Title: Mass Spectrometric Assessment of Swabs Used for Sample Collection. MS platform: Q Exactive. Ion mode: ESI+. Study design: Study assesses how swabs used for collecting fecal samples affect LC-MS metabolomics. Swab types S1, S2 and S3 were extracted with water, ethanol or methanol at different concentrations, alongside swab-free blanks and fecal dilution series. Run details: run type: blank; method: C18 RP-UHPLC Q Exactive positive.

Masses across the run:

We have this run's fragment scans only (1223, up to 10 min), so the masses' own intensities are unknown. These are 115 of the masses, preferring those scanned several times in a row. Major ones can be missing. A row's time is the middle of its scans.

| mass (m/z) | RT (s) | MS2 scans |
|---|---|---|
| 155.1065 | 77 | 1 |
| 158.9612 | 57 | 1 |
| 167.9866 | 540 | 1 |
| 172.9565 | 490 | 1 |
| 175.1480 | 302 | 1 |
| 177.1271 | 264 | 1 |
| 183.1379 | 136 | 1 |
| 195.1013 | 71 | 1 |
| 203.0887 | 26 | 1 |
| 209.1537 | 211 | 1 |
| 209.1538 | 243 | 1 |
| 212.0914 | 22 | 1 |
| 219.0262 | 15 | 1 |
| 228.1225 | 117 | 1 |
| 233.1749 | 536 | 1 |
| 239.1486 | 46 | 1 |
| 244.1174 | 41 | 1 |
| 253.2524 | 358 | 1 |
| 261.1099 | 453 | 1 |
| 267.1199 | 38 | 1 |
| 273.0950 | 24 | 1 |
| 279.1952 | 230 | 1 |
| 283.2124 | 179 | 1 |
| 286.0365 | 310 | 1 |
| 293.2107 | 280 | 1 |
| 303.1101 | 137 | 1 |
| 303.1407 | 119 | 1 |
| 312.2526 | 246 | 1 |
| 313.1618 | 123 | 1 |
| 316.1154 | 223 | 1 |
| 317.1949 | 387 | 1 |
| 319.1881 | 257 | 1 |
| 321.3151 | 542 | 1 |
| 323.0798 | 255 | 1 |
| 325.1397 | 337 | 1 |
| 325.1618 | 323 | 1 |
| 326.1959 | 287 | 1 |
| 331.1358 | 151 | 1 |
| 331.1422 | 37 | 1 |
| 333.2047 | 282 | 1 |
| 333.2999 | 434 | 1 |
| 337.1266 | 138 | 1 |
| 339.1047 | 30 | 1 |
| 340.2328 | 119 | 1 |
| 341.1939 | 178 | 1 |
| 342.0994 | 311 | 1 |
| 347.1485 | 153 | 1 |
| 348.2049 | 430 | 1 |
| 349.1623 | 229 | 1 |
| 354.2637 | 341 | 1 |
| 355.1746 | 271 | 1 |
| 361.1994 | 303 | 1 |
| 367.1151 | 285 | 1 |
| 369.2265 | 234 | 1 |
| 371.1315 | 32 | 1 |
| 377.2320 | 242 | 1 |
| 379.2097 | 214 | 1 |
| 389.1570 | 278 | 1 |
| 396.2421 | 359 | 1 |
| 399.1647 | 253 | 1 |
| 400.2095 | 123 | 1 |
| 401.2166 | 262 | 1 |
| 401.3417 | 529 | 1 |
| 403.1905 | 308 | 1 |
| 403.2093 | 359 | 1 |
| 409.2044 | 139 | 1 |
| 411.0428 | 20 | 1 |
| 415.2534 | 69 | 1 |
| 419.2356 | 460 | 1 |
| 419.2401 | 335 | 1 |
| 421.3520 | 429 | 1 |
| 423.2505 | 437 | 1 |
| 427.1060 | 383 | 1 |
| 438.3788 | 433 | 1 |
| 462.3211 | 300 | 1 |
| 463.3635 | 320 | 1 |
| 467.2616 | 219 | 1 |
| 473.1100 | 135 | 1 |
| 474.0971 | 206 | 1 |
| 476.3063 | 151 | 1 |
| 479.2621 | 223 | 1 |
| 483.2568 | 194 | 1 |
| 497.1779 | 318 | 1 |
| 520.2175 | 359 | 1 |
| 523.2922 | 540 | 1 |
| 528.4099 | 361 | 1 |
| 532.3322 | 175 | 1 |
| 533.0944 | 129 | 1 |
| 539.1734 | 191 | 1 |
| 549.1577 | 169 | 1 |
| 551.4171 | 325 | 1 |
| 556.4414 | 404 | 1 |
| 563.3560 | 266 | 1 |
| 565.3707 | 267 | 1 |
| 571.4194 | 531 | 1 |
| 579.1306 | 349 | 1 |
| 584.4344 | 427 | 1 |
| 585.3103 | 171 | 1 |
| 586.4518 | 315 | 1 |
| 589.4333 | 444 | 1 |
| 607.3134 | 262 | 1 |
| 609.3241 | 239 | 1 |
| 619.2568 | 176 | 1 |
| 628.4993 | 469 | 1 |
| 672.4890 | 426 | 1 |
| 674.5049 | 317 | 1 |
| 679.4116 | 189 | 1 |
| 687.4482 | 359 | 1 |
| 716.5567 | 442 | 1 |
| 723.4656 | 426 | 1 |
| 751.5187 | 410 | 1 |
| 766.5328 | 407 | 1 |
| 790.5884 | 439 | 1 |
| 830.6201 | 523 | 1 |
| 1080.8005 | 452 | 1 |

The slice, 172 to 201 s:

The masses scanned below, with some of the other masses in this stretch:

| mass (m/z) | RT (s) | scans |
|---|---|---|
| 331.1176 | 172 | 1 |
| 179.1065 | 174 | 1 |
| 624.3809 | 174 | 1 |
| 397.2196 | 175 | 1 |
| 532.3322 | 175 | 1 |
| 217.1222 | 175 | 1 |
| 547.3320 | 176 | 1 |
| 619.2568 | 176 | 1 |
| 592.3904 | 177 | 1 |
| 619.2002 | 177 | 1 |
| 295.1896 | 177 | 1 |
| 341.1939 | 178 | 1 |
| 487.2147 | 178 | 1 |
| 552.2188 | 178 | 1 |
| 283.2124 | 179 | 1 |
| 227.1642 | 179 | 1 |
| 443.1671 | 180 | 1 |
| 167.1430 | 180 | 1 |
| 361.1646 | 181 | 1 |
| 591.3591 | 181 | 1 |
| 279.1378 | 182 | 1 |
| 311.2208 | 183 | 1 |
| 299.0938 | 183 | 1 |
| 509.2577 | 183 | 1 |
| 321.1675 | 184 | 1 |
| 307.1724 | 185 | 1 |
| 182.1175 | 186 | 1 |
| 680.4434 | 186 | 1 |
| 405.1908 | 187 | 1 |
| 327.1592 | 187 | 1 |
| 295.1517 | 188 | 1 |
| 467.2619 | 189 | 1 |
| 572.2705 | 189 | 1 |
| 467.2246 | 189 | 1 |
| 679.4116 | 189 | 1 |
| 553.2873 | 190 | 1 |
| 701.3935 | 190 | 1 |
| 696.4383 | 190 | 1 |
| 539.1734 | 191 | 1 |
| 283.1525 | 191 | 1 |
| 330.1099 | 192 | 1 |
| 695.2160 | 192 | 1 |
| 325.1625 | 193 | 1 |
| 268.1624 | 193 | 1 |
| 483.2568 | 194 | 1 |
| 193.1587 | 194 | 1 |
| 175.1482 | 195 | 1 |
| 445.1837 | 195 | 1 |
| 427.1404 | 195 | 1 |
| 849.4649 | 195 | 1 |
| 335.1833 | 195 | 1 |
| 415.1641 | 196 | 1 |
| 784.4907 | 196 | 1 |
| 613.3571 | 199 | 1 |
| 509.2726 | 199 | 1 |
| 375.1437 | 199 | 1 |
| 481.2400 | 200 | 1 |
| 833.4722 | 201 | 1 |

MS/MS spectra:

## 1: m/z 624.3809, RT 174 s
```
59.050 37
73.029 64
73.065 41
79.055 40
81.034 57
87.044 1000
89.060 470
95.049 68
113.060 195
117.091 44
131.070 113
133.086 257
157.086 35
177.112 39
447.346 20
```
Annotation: Fragments with one fitting formula: 133.086 C6H13O3+, 131.070 C6H11O3+, 113.060 C6H9O2+, 95.049 C6H7O+, 89.060 C4H9O2+, 87.044 C4H7O2+, 81.034 C5H5O+, 73.029 C3H5O2+. Commonly read as 133.086 (polyethylene glycol unit), 89.060 (polyethylene glycol unit), though other structures fit. No confident formula. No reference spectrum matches.

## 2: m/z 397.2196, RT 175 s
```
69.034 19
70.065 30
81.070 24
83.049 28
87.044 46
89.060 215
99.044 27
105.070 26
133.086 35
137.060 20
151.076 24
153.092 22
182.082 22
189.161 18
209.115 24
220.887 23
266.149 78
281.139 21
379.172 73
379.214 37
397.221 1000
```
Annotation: Fragments with one fitting formula: 133.086 C6H13O3+, 105.070 C8H9+, 99.044 C5H7O2+, 89.060 C4H9O2+, 87.044 C4H7O2+, 83.049 C5H7O+, 81.070 C6H9+, 70.065 C4H8N+, 69.034 C4H5O+. Commonly read as 133.086 (polyethylene glycol unit), 89.060 (polyethylene glycol unit), though other structures fit. No confident formula. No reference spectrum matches.

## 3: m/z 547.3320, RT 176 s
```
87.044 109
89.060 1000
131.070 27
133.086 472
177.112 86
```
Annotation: [M+H]+ of C24H50O13; probably dodecaethylene glycol, OCCOCCOCCOCCOCCOCCOCCOCCOCCOCCOCCOCCO or a near isomer. Confidence 0.82.
Possible structures for C24H50O13 [M+H]+ (probability): dodecaethylene glycol, OCCOCCOCCOCCOCCOCCOCCOCCOCCOCCOCCOCCO: 0.42 | none of these: 0.58
Fragment ions: m/z 87.044 C4H7O2+ | m/z 89.060 C4H9O2+ | m/z 133.086 C6H13O3+ | m/z 177.112 C8H17O4+

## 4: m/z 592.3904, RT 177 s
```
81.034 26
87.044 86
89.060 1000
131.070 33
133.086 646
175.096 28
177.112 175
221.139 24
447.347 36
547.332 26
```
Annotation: C26H58NO13+; most likely C26H54O13 as [M+NH4]+. No structure assigned. Confidence 0.77. Likely class: Organooxygen compounds.
Possible structures for C26H54O13 [M+NH4]+ (probability): CCOCCOCCOCCOCCOCCOCCOCCOCCOCCOCCOCCOCCO: 0.43 | OCCOCCOCCOCCOCCOCCCCOCCOCCOCCOCCOCCOCCO: 0.05 | none of these: 0.52
Fragment ions: m/z 87.044 C4H7O2+ | m/z 89.060 C4H9O2+ | m/z 133.086 C6H13O3+ | m/z 177.112 C8H17O4+

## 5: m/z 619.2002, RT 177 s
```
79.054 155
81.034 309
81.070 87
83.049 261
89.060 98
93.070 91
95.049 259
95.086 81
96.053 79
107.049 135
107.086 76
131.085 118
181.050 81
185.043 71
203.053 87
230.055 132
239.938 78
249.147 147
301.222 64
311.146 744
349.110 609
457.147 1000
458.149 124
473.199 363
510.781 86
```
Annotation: Fragments with one fitting formula: 131.085 C10H11+, 107.086 C8H11+, 107.049 C7H7O+, 95.086 C7H11+, 95.049 C6H7O+, 93.070 C7H9+, 89.060 C4H9O2+, 83.049 C5H7O+, 81.070 C6H9+, 81.034 C5H5O+, 79.054 C6H7+. No confident formula. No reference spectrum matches.

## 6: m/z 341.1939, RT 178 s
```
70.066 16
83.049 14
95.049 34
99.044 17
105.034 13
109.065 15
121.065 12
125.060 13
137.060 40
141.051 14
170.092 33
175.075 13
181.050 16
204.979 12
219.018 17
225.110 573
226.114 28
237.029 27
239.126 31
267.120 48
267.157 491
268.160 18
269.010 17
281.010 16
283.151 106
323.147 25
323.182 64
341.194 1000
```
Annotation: C16H30NaO6+; most likely C16H30O6 as [M+Na]+. No structure assigned. Confidence 0.78.
Fragment ions: m/z 95.049 C6H7O+ | m/z 137.060 C8H9O2+ | m/z 225.110 C10H18NaO4+ | m/z 239.126 C11H20NaO4+ | m/z 267.120 C12H20NaO5+ | m/z 267.157 C13H24NaO4+ | m/z 283.151 C13H24NaO5+ | m/z 323.182 C16H28NaO5+ | m/z 341.194 C16H30NaO6+ precursor

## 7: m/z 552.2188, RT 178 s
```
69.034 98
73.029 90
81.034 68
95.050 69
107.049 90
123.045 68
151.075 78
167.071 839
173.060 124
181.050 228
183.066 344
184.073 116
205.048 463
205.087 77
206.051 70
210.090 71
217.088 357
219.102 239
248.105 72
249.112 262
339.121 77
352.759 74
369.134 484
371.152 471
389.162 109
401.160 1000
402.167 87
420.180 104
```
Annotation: Fragments with one fitting formula: 123.045 C7H7O2+, 107.049 C7H7O+, 95.050 C6H7O+, 81.034 C5H5O+, 73.029 C3H5O2+, 69.034 C4H5O+. No confident formula. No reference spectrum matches.

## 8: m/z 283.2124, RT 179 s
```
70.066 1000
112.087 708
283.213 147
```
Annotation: Candidate ion formulas, none certain: C14H27N4O2+, score 0.56. If right, neutral C14H26N4O2, [M+H]+. Assuming C14H27N4O2+: fragment formulas: 112.087 C5H10N3+, 70.066 C4H8N+. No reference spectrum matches.

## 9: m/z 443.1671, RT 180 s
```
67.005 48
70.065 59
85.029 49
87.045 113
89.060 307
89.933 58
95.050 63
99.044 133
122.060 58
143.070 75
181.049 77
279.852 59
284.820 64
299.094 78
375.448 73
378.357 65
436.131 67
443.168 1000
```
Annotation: Fragments with one fitting formula: 143.070 C7H11O3+, 122.060 C7H8NO+, 99.044 C5H7O2+, 95.050 C6H7O+, 89.060 C4H9O2+, 87.045 C4H7O2+, 85.029 C4H5O2+, 70.065 C4H8N+. Commonly read as 89.060 (polyethylene glycol unit), 70.065 (proline immonium), though other structures fit. No confident formula. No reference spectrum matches.

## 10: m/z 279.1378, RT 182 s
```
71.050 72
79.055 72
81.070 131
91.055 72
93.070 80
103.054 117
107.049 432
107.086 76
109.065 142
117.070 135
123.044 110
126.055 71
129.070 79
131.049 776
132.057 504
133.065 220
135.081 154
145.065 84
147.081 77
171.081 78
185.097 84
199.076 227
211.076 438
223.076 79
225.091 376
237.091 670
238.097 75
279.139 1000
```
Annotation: C19H19O2+; most likely C19H18O2 as [M+H]+. No structure assigned. Confidence 0.80.
Possible structures (probability): Oc1ccc2cc1Oc1ccc(cc1)CCC=CC=CC2 as [M+H]+: 0.26 | Oc1ccc2cc1Oc1ccc(cc1)CCC=CC(O)CC2 as [M+H-H2O]+: 0.04 | none of these: 0.70
Fragment ions: m/z 71.050 C4H7O+ | m/z 79.055 C6H7+ | m/z 81.070 C6H9+ | m/z 91.055 C7H7+ | m/z 93.070 C7H9+ | m/z 103.054 C8H7+ | m/z 107.049 C7H7O+ | m/z 107.086 C8H11+ | m/z 109.065 C7H9O+ | m/z 117.070 C9H9+ | m/z 123.044 C7H7O2+ | m/z 129.070 C10H9+ | m/z 131.049 C9H7O+ | m/z 132.057 C9H8O+• | m/z 133.065 C9H9O+ | m/z 135.081 C9H11O+ | m/z 145.065 C10H9O+ | m/z 147.081 C10H11O+ | m/z 171.081 C12H11O+ | m/z 199.076 C13H11O2+ | m/z 211.076 C14H11O2+ | m/z 223.076 C15H11O2+ | m/z 225.091 C15H13O2+ | m/z 237.091 C16H13O2+ | m/z 279.139 C19H19O2+ precursor

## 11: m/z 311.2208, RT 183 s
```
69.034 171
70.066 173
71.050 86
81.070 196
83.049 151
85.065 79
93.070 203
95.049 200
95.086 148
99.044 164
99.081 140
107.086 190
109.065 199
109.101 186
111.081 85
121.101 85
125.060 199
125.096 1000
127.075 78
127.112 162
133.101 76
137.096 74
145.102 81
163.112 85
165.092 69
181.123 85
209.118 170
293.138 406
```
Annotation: Fragments with one fitting formula: 163.112 C11H15O+, 137.096 C9H13O+, 133.101 C10H13+, 127.112 C8H15O+, 127.075 C7H11O2+, 125.096 C8H13O+, 125.060 C7H9O2+, 121.101 C9H13+, 111.081 C7H11O+, 109.101 C8H13+, 109.065 C7H9O+, 107.086 C8H11+, 99.081 C6H11O+, 99.044 C5H7O2+, 95.086 C7H11+, 95.049 C6H7O+, 93.070 C7H9+, 85.065 C5H9O+, 83.049 C5H7O+, 81.070 C6H9+, 71.050 C4H7O+, 70.066 C4H8N+, 69.034 C4H5O+. Commonly read as 70.066 (proline immonium), though other structures fit. No confident formula. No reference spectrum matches.

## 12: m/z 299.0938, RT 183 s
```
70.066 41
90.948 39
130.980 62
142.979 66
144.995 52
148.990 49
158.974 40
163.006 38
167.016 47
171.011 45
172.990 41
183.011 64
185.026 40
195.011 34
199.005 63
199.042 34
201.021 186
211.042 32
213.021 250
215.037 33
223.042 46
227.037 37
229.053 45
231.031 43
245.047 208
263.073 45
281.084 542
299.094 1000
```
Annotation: Reads as iron adduct ion (FeC13H23O4+). Confidence 0.92.

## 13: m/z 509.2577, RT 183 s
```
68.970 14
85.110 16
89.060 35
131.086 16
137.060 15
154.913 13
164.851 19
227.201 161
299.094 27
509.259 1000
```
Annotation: Fragments with one fitting formula: 131.086 C10H11+, 89.060 C4H9O2+. Commonly read as 89.060 (polyethylene glycol unit), though other structures fit. No confident formula. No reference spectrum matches.

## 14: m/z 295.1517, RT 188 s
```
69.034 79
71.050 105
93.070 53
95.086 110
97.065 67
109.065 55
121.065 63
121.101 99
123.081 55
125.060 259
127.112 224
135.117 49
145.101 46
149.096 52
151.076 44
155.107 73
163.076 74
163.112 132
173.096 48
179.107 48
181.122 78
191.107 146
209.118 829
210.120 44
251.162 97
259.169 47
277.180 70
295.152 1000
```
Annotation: Tentative composition C14H24NaO5+. The call may need more than this one scan. Confidence 0.57.
Fragment ions: m/z 69.034 C4H5O+ | m/z 71.050 C4H7O+ | m/z 93.070 C7H9+ | m/z 95.086 C7H11+ | m/z 97.065 C6H9O+ | m/z 109.065 C7H9O+ | m/z 121.065 C8H9O+ | m/z 121.101 C9H13+ | m/z 123.081 C8H11O+ | m/z 125.060 C7H9O2+ | m/z 127.112 C8H15O+ | m/z 135.117 C10H15+ | m/z 145.101 C11H13+ | m/z 149.096 C10H13O+ | m/z 151.076 C9H11O2+ | m/z 155.107 C9H15O2+ | m/z 163.112 C11H15O+ | m/z 173.096 C12H13O+ | m/z 179.107 C11H15O2+ | m/z 181.122 C11H17O2+ | m/z 191.107 C12H15O2+ | m/z 209.118 C12H17O3+ | m/z 251.162 C13H24NaO3+ | m/z 295.152 C14H24NaO5+ precursor

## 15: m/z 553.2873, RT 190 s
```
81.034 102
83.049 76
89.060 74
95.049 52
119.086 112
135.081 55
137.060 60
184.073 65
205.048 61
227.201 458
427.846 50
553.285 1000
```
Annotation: Fragments with one fitting formula: 137.060 C8H9O2+, 135.081 C9H11O+, 119.086 C9H11+, 95.049 C6H7O+, 89.060 C4H9O2+, 83.049 C5H7O+, 81.034 C5H5O+. Commonly read as 89.060 (polyethylene glycol unit), though other structures fit. Candidate ion formulas, none certain: C29H42N2NaO7+, score 0.32. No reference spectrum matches.

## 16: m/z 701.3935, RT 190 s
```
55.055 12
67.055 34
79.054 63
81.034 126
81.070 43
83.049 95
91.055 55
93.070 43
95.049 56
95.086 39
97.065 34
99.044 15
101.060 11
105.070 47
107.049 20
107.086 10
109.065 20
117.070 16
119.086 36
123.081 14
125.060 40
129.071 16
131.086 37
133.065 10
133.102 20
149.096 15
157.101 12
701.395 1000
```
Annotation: [M+Na]+ of C30H62O16; a weak lead is HO-PEG15-OH, OCCOCCOCCOCCOCCOCCOCCOCCOCCOCCOCCOCCOCCOCCOCCO or something close to it. This ion alone may not settle the call. Confidence 0.57.
Fragment ions: m/z 55.055 C4H7+ | m/z 67.055 C5H7+ | m/z 79.054 C6H7+ | m/z 81.034 C5H5O+ | m/z 81.070 C6H9+ | m/z 83.049 C5H7O+ | m/z 91.055 C7H7+ | m/z 93.070 C7H9+ | m/z 95.049 C6H7O+ | m/z 95.086 C7H11+ | m/z 97.065 C6H9O+ | m/z 99.044 C5H7O2+ | m/z 101.060 C5H9O2+ | m/z 105.070 C8H9+ | m/z 107.049 C7H7O+ | m/z 107.086 C8H11+ | m/z 109.065 C7H9O+ | m/z 117.070 C9H9+ | m/z 119.086 C9H11+ | m/z 123.081 C8H11O+ | m/z 125.060 C7H9O2+ | m/z 129.071 C10H9+ | m/z 131.086 C10H11+ | m/z 133.065 C9H9O+ | m/z 133.102 C10H13+ | m/z 149.096 C10H13O+ | m/z 157.101 C12H13+ | m/z 701.395 C30H62NaO16+ precursor

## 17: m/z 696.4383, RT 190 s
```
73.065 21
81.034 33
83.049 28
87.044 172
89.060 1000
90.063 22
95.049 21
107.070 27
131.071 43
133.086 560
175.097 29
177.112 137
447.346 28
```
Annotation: Comes out with scan 16, and the two masses fit one molecule, C30H62O16, as [M+Na]+ there and [M+NH4]+ here. [M+NH4]+ of C30H62O16, probably HO-PEG15-OH, OCCOCCOCCOCCOCCOCCOCCOCCOCCOCCOCCOCCOCCOCCOCCO. Confidence 0.73. Likely class: Organooxygen compounds.
Possible structures for C30H62O16 [M+NH4]+ (probability): HO-PEG15-OH, OCCOCCOCCOCCOCCOCCOCCOCCOCCOCCOCCOCCOCCOCCOCCO: 0.73 | none of these: 0.27
Fragment ions: m/z 87.044 C4H7O2+ | m/z 89.060 C4H9O2+ (piece *CCOCCO) | m/z 131.071 C6H11O3+ | m/z 133.086 C6H13O3+ (piece *CCOCCOCCO) | m/z 177.112 C8H17O4+ (piece *CCOCCOCCOCCO)

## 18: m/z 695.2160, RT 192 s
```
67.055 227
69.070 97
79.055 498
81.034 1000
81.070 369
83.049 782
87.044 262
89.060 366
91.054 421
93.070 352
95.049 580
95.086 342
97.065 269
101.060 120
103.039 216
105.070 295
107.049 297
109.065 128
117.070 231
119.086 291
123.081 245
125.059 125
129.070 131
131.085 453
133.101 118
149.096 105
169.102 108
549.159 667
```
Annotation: Mass differences fit C6H10O4 to 549.159. Fragments with one fitting formula: 169.102 C13H13+, 149.096 C10H13O+, 133.101 C10H13+, 131.085 C10H11+, 129.070 C10H9+, 125.059 C7H9O2+, 123.081 C8H11O+, 119.086 C9H11+, 117.070 C9H9+, 109.065 C7H9O+, 107.049 C7H7O+, 105.070 C8H9+, 103.039 C4H7O3+, 101.060 C5H9O2+, 97.065 C6H9O+, 95.086 C7H11+, 95.049 C6H7O+, 93.070 C7H9+, 91.054 C7H7+, 89.060 C4H9O2+, 87.044 C4H7O2+, 83.049 C5H7O+, 81.070 C6H9+, 81.034 C5H5O+, 79.055 C6H7+, 69.070 C5H9+, 67.055 C5H7+. Commonly read as 91.054 (benzyl or tropylium), 89.060 (polyethylene glycol unit), though other structures fit. Candidate ion formulas, none certain: C30H40NaO17+, score 0.29. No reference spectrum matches.

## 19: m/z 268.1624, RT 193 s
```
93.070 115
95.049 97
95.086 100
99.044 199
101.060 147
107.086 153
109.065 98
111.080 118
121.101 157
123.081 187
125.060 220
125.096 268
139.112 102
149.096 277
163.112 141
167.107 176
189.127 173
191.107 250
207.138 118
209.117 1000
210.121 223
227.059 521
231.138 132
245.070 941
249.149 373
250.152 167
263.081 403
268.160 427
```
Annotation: Fragments with one fitting formula: 139.112 C9H15O+, 125.096 C8H13O+, 111.080 C7H11O+, 101.060 C5H9O2+, 99.044 C5H7O2+, 95.086 C7H11+. No confident formula. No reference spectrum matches.

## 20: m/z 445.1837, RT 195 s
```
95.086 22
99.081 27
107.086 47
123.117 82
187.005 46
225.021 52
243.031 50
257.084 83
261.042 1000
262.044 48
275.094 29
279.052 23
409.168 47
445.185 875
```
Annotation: Tentative composition C22H30NaO8+. This ion alone may not settle the call. Much of the strong signal is not assigned to this ion.

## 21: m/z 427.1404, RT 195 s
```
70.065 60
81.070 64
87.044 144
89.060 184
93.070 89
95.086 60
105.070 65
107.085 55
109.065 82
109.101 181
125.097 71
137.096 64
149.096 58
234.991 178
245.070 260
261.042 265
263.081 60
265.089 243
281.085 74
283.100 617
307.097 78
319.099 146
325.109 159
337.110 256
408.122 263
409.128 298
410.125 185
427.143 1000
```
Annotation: Mass differences fit C6H10O5 to 265.089. Fragments with one fitting formula: 149.096 C10H13O+, 125.097 C8H13O+, 109.101 C8H13+, 109.065 C7H9O+, 107.085 C8H11+, 105.070 C8H9+, 95.086 C7H11+, 93.070 C7H9+, 89.060 C4H9O2+, 87.044 C4H7O2+, 81.070 C6H9+, 70.065 C4H8N+. Commonly read as 89.060 (polyethylene glycol unit), though other structures fit. No confident formula. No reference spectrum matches.

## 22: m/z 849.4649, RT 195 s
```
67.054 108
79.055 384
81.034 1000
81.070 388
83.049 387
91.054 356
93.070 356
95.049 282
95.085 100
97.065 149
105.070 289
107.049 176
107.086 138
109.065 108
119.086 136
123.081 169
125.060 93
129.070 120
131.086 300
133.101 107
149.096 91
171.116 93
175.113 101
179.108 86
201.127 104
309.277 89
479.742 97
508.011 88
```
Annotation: Fragments with one fitting formula: 171.116 C13H15+, 149.096 C10H13O+, 133.101 C10H13+, 131.086 C10H11+, 129.070 C10H9+, 125.060 C7H9O2+, 123.081 C8H11O+, 119.086 C9H11+, 109.065 C7H9O+, 107.086 C8H11+, 107.049 C7H7O+, 105.070 C8H9+, 97.065 C6H9O+, 95.085 C7H11+, 95.049 C6H7O+, 93.070 C7H9+, 91.054 C7H7+, 83.049 C5H7O+, 81.070 C6H9+, 81.034 C5H5O+, 79.055 C6H7+, 67.054 C5H7+. Commonly read as 91.054 (benzyl or tropylium), though other structures fit. No confident formula. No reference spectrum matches.

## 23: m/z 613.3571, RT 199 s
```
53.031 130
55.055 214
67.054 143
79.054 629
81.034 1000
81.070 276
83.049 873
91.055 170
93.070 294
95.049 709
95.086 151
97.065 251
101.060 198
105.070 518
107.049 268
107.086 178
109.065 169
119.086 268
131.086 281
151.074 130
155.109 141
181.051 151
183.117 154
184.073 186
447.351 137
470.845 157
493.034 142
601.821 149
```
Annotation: Candidate ion formulas, none certain: C32H53O11+, score 0.80. If right, neutral C32H52O11, [M+H]+. Assuming C32H53O11+: assigned ions: 183.117 C14H15+, 181.051 C9H9O4+, 131.086 C10H11+, 119.086 C9H11+, 109.065 C7H9O+, 107.086 C8H11+, 107.049 C7H7O+, 105.070 C8H9+, 101.060 C5H9O2+, 97.065 C6H9O+, 95.086 C7H11+, 95.049 C6H7O+, 93.070 C7H9+, 91.055 C7H7+, 83.049 C5H7O+, 81.070 C6H9+, 81.034 C5H5O+, 79.054 C6H7+, 67.054 C5H7+, 55.055 C4H7+. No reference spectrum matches.

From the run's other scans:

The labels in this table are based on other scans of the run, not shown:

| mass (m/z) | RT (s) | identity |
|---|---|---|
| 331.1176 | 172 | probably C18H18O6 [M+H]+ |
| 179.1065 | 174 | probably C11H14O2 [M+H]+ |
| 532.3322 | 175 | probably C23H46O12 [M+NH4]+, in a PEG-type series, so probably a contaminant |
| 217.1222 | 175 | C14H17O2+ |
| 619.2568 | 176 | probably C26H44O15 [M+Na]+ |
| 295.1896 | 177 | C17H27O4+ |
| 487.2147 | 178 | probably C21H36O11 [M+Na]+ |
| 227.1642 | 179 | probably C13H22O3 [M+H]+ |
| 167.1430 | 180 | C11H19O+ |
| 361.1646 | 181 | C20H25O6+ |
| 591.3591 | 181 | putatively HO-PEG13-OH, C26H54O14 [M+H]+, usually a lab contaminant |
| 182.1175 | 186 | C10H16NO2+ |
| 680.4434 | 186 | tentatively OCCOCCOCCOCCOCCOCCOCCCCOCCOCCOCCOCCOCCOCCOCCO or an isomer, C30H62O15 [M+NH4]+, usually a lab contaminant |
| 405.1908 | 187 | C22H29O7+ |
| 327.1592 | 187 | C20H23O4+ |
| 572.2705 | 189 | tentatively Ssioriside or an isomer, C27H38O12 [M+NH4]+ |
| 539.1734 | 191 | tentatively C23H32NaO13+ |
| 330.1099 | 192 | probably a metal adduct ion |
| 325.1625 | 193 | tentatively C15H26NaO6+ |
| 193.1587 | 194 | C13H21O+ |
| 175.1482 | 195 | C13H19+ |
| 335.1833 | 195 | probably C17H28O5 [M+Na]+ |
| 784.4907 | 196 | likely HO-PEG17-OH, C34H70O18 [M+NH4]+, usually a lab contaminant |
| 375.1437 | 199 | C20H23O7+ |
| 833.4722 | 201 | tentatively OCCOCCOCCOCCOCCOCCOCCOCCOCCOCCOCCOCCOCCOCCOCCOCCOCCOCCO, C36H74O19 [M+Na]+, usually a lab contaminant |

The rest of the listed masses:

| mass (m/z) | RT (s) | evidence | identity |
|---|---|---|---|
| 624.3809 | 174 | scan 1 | not assigned |
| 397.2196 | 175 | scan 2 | not assigned |
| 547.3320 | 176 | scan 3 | likely dodecaethylene glycol or an isomer, C24H50O13 [M+H]+, usually a lab contaminant |
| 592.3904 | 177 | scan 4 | probably C26H54O13 [M+NH4]+, in a PEG-type series, so probably a contaminant |
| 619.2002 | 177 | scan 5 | not assigned |
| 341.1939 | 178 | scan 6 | probably C16H30O6 [M+Na]+ |
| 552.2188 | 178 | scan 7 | not assigned |
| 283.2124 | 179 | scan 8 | not assigned |
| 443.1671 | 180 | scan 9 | not assigned |
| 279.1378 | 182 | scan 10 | probably C19H18O2 [M+H]+ |
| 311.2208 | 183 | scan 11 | not assigned |
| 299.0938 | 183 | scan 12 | probably an iron adduct ion |
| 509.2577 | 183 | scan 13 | not assigned |
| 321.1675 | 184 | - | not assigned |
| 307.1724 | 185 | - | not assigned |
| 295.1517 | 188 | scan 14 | tentatively C14H24NaO5+ |
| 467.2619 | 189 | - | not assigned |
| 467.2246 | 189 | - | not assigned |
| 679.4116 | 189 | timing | probably [M+H]+ of the molecule that gives 696.4383 (likely HO-PEG15-OH), usually a lab contaminant |
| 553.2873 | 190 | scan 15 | not assigned |
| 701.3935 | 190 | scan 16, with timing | probably [M+Na]+ of the molecule that gives 696.4383 (likely HO-PEG15-OH), usually a lab contaminant |
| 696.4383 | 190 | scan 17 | likely HO-PEG15-OH, C30H62O16 [M+NH4]+, usually a lab contaminant |
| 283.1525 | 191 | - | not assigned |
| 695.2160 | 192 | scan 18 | not assigned |
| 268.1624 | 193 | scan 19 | not assigned |
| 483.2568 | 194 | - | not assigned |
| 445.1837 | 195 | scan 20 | tentatively C22H30NaO8+ (the spectrum may be mixed) |
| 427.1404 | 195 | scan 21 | not assigned |
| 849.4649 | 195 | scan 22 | not assigned |
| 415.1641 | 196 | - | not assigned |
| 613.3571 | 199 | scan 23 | not assigned |
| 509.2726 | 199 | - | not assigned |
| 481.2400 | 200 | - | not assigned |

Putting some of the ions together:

- At 190 s, 3 masses probably come from one molecule, likely HO-PEG15-OH (C30H62O16), usually a lab contaminant: 696.4383 [M+NH4]+, 679.4116 [M+H]+ and 701.3935 [M+Na]+.